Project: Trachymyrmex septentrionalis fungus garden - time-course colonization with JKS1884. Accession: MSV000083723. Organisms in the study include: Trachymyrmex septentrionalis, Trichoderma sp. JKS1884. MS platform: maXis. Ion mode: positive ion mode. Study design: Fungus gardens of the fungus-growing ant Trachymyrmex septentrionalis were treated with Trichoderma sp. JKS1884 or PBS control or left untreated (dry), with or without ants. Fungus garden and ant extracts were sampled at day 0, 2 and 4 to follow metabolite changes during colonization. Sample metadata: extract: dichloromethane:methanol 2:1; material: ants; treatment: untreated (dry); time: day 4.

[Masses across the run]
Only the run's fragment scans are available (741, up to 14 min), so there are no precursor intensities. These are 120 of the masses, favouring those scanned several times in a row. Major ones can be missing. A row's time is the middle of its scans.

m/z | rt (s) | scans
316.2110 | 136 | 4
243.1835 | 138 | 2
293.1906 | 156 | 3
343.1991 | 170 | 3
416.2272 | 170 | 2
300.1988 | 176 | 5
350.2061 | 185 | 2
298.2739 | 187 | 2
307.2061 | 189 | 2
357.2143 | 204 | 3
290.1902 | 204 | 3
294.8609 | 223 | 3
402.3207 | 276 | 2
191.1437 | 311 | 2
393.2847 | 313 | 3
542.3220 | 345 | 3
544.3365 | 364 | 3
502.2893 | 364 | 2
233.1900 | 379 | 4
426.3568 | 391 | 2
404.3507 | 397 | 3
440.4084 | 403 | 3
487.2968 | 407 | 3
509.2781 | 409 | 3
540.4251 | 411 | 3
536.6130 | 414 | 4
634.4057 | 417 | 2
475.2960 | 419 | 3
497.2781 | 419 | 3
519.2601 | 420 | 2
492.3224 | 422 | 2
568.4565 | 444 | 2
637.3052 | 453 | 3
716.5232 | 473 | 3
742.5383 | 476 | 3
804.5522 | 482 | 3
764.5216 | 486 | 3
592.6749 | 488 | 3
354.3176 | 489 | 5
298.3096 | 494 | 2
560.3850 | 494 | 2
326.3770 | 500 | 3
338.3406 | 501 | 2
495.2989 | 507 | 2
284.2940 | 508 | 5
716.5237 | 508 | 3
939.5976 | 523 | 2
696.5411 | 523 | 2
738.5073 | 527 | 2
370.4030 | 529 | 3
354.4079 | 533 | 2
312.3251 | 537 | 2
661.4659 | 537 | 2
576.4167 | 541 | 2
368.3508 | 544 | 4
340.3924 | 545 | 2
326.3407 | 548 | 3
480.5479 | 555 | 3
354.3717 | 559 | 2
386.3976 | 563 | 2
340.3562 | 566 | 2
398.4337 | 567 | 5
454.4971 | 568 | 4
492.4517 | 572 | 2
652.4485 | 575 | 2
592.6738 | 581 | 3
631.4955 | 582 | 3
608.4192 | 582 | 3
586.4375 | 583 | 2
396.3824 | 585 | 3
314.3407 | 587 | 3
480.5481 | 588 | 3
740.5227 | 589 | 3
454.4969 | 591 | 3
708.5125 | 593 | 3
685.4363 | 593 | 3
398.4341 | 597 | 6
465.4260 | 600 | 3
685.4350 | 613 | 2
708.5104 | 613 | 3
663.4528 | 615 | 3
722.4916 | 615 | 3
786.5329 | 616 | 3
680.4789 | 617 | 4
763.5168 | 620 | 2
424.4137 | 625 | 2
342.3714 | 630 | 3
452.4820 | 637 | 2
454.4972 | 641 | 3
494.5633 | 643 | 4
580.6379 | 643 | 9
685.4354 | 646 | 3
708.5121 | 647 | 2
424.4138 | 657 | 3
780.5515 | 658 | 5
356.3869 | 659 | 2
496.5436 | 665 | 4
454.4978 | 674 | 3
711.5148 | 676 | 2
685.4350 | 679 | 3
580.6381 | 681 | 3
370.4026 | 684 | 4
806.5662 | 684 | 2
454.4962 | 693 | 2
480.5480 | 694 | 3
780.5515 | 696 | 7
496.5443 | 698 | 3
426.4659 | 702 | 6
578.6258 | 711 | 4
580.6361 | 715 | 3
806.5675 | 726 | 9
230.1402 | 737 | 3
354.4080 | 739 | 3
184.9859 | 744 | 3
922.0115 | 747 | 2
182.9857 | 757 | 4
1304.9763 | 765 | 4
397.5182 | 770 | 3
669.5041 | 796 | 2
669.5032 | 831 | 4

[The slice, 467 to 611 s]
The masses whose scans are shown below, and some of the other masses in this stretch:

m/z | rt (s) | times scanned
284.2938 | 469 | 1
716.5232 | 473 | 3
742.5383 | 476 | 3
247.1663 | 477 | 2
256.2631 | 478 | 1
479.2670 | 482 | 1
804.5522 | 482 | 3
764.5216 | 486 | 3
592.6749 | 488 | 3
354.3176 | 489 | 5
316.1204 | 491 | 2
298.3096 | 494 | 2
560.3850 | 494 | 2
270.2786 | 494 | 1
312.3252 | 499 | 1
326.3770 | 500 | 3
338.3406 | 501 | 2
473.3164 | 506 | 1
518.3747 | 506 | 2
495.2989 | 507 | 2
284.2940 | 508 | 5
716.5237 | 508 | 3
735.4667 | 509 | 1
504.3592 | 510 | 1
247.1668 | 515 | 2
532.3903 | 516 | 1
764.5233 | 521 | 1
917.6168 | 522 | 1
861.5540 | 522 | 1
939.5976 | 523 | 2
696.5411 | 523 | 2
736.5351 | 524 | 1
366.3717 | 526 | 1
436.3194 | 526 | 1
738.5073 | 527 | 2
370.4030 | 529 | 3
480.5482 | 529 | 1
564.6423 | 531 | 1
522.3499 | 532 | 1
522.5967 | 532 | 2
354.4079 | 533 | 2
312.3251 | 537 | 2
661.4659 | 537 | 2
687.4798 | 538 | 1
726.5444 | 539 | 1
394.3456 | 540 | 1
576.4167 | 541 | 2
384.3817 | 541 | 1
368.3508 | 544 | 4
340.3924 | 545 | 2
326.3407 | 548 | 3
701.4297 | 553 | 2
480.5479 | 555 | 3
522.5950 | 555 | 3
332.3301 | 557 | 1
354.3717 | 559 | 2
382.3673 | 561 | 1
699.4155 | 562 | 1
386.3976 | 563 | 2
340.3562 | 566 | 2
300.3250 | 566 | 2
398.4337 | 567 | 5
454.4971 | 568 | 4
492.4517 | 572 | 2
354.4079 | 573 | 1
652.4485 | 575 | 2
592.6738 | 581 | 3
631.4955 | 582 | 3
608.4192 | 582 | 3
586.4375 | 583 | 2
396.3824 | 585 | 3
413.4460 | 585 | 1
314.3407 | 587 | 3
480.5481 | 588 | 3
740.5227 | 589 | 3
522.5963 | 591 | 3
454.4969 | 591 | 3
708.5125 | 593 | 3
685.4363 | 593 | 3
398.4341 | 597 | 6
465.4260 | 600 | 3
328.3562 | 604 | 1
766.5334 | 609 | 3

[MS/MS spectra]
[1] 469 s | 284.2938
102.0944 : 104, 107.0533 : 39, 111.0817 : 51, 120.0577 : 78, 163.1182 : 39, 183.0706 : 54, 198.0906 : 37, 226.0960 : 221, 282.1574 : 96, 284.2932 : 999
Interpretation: Unassigned.

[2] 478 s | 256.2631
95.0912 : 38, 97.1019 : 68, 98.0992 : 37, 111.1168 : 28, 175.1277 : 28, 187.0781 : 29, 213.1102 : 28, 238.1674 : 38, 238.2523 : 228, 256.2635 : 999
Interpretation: Composition C16H34NO+; not identified further.

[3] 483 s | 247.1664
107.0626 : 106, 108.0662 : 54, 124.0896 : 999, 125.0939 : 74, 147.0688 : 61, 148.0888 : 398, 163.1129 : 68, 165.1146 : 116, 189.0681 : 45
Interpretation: Composition C12H19N6+; not identified further. A better scan would help confirm this. Much of the strong signal is not assigned to this ion.

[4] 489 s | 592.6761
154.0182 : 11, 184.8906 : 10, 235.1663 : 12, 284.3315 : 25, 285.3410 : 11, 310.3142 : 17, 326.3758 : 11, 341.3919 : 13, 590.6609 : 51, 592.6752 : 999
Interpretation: Composition C41H86N+; not identified further. A better scan would help confirm this.

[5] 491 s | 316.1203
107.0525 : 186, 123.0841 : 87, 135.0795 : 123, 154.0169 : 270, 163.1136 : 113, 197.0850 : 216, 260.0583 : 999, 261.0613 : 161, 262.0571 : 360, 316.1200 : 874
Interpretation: Neutral losses: C4H8 to 260.0583. Small ions: 163.1136 C11H15O+.

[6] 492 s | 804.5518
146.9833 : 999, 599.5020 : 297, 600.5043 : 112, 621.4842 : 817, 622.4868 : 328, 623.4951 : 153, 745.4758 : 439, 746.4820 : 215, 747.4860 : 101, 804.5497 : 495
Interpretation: A weak lead: PC 36:4, C44H80NO8P, [M+Na]+.
Peak assignments: 146.9833 = C2H5NaO4P+; 804.5497 = precursor

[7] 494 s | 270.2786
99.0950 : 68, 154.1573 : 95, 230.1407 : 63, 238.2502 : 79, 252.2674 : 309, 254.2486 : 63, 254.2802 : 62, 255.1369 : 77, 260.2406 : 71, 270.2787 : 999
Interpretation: Composition C17H36NO+; not identified further.

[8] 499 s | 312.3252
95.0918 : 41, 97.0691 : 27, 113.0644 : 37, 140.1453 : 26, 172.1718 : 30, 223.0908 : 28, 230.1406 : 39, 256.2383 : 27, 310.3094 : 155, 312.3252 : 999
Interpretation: No confident match or formula.

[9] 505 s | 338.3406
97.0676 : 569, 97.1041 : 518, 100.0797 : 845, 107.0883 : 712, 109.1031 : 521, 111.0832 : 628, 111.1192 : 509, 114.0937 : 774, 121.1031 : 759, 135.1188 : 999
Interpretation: Composition C22H44NO+; not identified further. A better scan would help confirm this. Much of the strong signal is not assigned to this ion.

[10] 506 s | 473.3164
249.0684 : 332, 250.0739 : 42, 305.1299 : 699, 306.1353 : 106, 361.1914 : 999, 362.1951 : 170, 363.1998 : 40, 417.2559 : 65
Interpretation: Candidate ion formulas, none certain: C31H41N2O2+, score 0.15.

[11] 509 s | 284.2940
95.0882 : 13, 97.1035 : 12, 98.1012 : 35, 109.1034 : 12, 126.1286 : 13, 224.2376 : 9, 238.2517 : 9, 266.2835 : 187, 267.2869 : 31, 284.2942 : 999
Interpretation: Composition C18H38NO+; not identified further. A better scan would help confirm this.

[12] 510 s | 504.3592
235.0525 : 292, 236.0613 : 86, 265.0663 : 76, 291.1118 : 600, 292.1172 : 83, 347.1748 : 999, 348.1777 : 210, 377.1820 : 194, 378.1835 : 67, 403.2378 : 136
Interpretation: Ion formula probably C30H51NO3P+. A better scan would help confirm this.

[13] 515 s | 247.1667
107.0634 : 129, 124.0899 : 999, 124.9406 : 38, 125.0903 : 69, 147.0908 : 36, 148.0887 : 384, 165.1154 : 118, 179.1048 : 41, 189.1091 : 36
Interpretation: Composition C12H19N6+; not identified further. A better scan would help confirm this. Much of the strong signal is not assigned to this ion.

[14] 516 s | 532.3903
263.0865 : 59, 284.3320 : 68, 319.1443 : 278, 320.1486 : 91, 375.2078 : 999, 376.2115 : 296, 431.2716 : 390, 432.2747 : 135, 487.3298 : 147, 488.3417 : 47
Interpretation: [M+NH4]+ of C32H51O3P, probably Irgafos 38, CCOP(Oc1c(C)cc(C(C)(C)C)cc1C(C)(C)C)Oc1c(C)cc(C(C)(C)C)cc1C(C)(C)C. A better scan would help confirm this.
Possible structures for C32H51O3P [M+NH4]+ (probability): Irgafos 38, CCOP(Oc1c(C)cc(C(C)(C)C)cc1C(C)(C)C)Oc1c(C)cc(C(C)(C)C)cc1C(C)(C)C 77%; other 23%
Peak assignments: 284.3320 = C19H42N+; 375.2078 = C22H32O3P+; 431.2716 = C26H40O3P+

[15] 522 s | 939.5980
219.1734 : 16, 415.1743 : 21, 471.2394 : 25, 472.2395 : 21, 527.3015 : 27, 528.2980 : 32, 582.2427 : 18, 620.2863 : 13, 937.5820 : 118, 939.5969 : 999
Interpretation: Ion formula probably C56H84NaO10+. Another ion of the same compound would help confirm this.
Peak assignments: 219.1734 = C13H24NaO+; 415.1743 = C21H28NaO7+; 528.2980 = C27H44O10+•; 582.2427 = C30H39NaO10+•; 939.5969 = precursor

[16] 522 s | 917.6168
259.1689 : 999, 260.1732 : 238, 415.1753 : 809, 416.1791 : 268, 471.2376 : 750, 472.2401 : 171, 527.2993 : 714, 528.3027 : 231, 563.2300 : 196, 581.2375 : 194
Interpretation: [M+H]+ of C56H84O10, probably CC(C)(C)c1cc(CCC(=O)OCC(CO)(COC(=O)CCc2cc(C(C)(C)C)c(O)c(C(C)(C)C)c2)COC(=O)CCc2cc(C(C)(C)C)c(O)c(C(C)(C)C)c2)cc(C(C)(C)C)c1O.
Possible structures for C56H84O10 [M+H]+ (probability): CC(C)(C)c1cc(CCC(=O)OCC(CO)(COC(=O)CCc2cc(C(C)(C)C)c(O)c(C(C)(C)C)c2)COC(=O)CCc2cc(C(C)(C)C)c(O)c(C(C)(C)C)c2)cc(C(C)(C)C)c1O 73%; other 27%
Peak assignments: 259.1689 = C17H23O2+; 415.1753 = C23H27O7+; 471.2376 = C27H35O7+; 563.2300 = C32H35O9+; 581.2375 = C32H37O10+

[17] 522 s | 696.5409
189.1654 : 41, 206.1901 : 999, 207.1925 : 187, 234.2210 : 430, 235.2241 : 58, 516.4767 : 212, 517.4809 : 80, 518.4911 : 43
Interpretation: A weak lead: HexCer 34:3;O2, C40H73NO8, [M+H]+.
Peak assignments: 189.1654 = C14H21+; 206.1901 = C14H24N+

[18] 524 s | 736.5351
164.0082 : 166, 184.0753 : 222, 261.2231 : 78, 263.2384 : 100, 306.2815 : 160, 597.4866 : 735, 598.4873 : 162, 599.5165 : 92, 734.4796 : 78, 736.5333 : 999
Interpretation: No annotation.

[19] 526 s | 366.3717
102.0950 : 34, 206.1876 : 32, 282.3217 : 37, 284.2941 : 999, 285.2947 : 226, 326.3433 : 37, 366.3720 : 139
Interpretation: Composition C24H48NO+; not identified further. A better scan would help confirm this.

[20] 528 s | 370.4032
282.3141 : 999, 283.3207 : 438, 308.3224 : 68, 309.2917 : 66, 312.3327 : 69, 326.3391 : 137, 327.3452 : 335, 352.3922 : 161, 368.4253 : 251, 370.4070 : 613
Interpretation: Ion formula probably C24H52NO+. A better scan would help confirm this.

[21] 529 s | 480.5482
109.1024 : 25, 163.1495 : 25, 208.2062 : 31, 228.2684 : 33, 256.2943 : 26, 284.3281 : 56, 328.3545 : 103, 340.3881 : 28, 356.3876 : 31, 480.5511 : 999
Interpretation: Ion formula probably C33H70N+.

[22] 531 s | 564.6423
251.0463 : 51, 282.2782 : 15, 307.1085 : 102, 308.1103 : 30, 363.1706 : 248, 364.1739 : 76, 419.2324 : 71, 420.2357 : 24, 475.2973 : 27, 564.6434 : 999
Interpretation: Ion formula probably C39H82N+. A better scan would help confirm this.

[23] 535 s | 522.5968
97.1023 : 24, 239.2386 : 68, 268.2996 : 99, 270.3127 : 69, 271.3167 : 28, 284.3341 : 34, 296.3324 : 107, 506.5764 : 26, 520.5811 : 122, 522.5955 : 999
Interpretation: Small ions: 97.1023 C7H13+. Candidate ion formulas, none certain: C36H76N+, score 0.41.

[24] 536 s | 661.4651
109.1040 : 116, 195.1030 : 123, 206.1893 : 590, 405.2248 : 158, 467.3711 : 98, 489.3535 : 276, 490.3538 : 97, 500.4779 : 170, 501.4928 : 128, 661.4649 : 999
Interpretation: Ion formula probably C37H66NaO8+. This spectrum alone may not be enough to confirm it.

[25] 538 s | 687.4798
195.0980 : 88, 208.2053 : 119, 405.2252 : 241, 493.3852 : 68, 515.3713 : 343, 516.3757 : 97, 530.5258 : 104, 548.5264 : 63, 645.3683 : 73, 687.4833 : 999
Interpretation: Composition C39H68NaO8+; not identified further. A better scan would help confirm this.

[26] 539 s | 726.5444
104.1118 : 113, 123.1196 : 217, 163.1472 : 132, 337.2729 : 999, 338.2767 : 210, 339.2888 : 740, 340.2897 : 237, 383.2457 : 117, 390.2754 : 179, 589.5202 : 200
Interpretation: Composition C41H77NO7P+; not identified further.

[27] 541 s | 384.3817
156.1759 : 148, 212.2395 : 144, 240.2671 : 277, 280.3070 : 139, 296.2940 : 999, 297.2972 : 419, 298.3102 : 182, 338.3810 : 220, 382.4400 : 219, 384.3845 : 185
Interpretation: Ion formula probably C24H50NO2+.

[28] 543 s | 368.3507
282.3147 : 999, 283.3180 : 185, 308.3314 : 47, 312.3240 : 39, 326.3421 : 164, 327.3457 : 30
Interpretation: Composition C23H46NO2+; not identified further. A better scan would help confirm this.

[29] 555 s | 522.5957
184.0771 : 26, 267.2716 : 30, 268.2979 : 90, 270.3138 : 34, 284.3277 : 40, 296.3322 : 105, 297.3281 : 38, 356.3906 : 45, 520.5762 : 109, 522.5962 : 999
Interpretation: Ion formula probably C36H76N+.

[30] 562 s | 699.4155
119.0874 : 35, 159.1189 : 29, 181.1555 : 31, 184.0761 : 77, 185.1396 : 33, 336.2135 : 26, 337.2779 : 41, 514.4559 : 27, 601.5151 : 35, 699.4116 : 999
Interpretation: Not annotated.

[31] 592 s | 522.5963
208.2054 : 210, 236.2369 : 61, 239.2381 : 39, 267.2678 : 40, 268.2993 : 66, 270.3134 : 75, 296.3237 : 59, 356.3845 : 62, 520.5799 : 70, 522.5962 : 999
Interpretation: Ion formula probably C36H76N+.

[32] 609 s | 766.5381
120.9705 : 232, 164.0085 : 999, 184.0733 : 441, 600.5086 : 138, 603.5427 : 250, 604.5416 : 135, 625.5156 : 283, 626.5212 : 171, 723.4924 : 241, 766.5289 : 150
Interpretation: Ion formula probably C43H77NO8P+. Class: Glycerophospholipids.
Peak assignments: 184.0733 = C5H15NO4P+

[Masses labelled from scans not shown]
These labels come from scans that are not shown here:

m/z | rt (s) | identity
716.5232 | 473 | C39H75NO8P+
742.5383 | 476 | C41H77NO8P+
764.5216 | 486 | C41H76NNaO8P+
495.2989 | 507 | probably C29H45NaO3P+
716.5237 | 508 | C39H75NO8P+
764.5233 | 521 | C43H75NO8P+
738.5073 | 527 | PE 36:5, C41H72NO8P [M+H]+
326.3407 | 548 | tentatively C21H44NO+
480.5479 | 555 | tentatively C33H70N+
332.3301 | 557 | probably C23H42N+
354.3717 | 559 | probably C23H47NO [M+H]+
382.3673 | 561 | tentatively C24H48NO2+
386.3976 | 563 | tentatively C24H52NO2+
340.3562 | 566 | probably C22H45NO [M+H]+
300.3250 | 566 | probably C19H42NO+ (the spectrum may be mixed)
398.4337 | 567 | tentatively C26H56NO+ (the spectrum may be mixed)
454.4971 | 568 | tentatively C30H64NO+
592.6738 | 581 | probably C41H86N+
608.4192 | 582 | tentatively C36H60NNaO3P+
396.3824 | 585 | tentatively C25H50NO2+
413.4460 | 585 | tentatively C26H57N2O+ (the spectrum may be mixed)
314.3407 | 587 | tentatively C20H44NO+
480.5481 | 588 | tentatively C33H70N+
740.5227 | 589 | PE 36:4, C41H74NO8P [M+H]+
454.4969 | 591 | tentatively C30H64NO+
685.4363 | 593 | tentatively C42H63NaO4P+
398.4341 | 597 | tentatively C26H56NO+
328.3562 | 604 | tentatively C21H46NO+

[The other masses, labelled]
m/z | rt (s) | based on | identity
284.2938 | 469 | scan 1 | unassigned
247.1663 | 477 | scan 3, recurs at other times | probably C12H19N6+ (the spectrum may be mixed) (perhaps background, or a peak's tail)
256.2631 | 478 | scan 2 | probably C16H34NO+
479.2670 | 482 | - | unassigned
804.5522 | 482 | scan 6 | tentatively PC 36:4, C44H80NO8P [M+Na]+
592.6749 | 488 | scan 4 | probably C41H86N+
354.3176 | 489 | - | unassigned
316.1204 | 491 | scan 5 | unassigned
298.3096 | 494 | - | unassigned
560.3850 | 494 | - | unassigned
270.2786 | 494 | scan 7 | probably C17H36NO+
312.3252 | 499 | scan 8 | unassigned
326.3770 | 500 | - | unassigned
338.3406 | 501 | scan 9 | probably C22H44NO+ (the spectrum may be mixed)
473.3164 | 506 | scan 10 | unassigned
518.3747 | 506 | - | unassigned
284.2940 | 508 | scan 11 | probably C18H38NO+
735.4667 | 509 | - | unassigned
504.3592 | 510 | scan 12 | tentatively C30H51NO3P+
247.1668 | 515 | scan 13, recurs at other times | probably C12H19N6+ (the spectrum may be mixed) (perhaps background, or a peak's tail)
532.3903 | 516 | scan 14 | likely Irgafos 38, C32H51O3P [M+NH4]+, usually a lab contaminant
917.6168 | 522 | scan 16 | likely CC(C)(C)c1cc(CCC(=O)OCC(CO)(COC(=O)CCc2cc(C(C)(C)C)c(O)c(C(C)(C)C)c2)COC(=O)CCc2cc(C(C)(C)C)c(O)c(C(C)(C)C)c2)cc(C(C)(C)C)c1O, C56H84O10 [M+H]+, usually a lab contaminant
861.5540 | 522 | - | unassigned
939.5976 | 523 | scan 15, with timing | probably [M+Na]+ of the molecule that gives 917.6168 (C56H84O10), usually a lab contaminant
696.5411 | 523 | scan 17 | tentatively HexCer 34:3;O2, C40H73NO8 [M+H]+
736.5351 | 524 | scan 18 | unassigned
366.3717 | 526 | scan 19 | probably C24H48NO+
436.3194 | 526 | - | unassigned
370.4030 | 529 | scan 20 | tentatively C24H52NO+
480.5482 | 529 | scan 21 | tentatively C33H70N+
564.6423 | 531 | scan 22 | tentatively C39H82N+
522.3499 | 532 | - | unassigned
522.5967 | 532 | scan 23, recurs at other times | unassigned (perhaps background, or a peak's tail)
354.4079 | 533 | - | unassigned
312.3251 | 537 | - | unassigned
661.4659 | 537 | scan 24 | tentatively C37H66NaO8+
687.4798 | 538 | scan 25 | probably C39H68NaO8+
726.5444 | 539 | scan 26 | probably C41H77NO7P+
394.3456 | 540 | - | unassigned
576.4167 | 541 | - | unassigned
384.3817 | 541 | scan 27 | tentatively C24H50NO2+
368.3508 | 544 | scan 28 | probably C23H46NO2+
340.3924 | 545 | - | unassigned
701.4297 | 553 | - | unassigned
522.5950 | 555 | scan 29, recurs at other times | tentatively C36H76N+ (perhaps background, or a peak's tail)
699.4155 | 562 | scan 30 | unassigned
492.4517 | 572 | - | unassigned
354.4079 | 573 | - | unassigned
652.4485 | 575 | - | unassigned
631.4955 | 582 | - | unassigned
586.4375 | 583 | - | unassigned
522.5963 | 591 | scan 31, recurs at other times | tentatively C36H76N+ (perhaps background, or a peak's tail)
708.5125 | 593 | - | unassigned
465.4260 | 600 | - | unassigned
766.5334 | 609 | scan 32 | tentatively C43H77NO8P+

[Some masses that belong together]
- At 522 s, 2 masses probably come from one molecule, likely CC(C)(C)c1cc(CCC(=O)OCC(CO)(COC(=O)CCc2cc(C(C)(C)C)c(O)c(C(C)(C)C)c2)COC(=O)CCc2cc(C(C)(C)C)c(O)c(C(C)(C)C)c2)cc(C(C)(C)C)c1O (C56H84O10), usually a lab contaminant: 917.6168 [M+H]+ and 939.5976 [M+Na]+.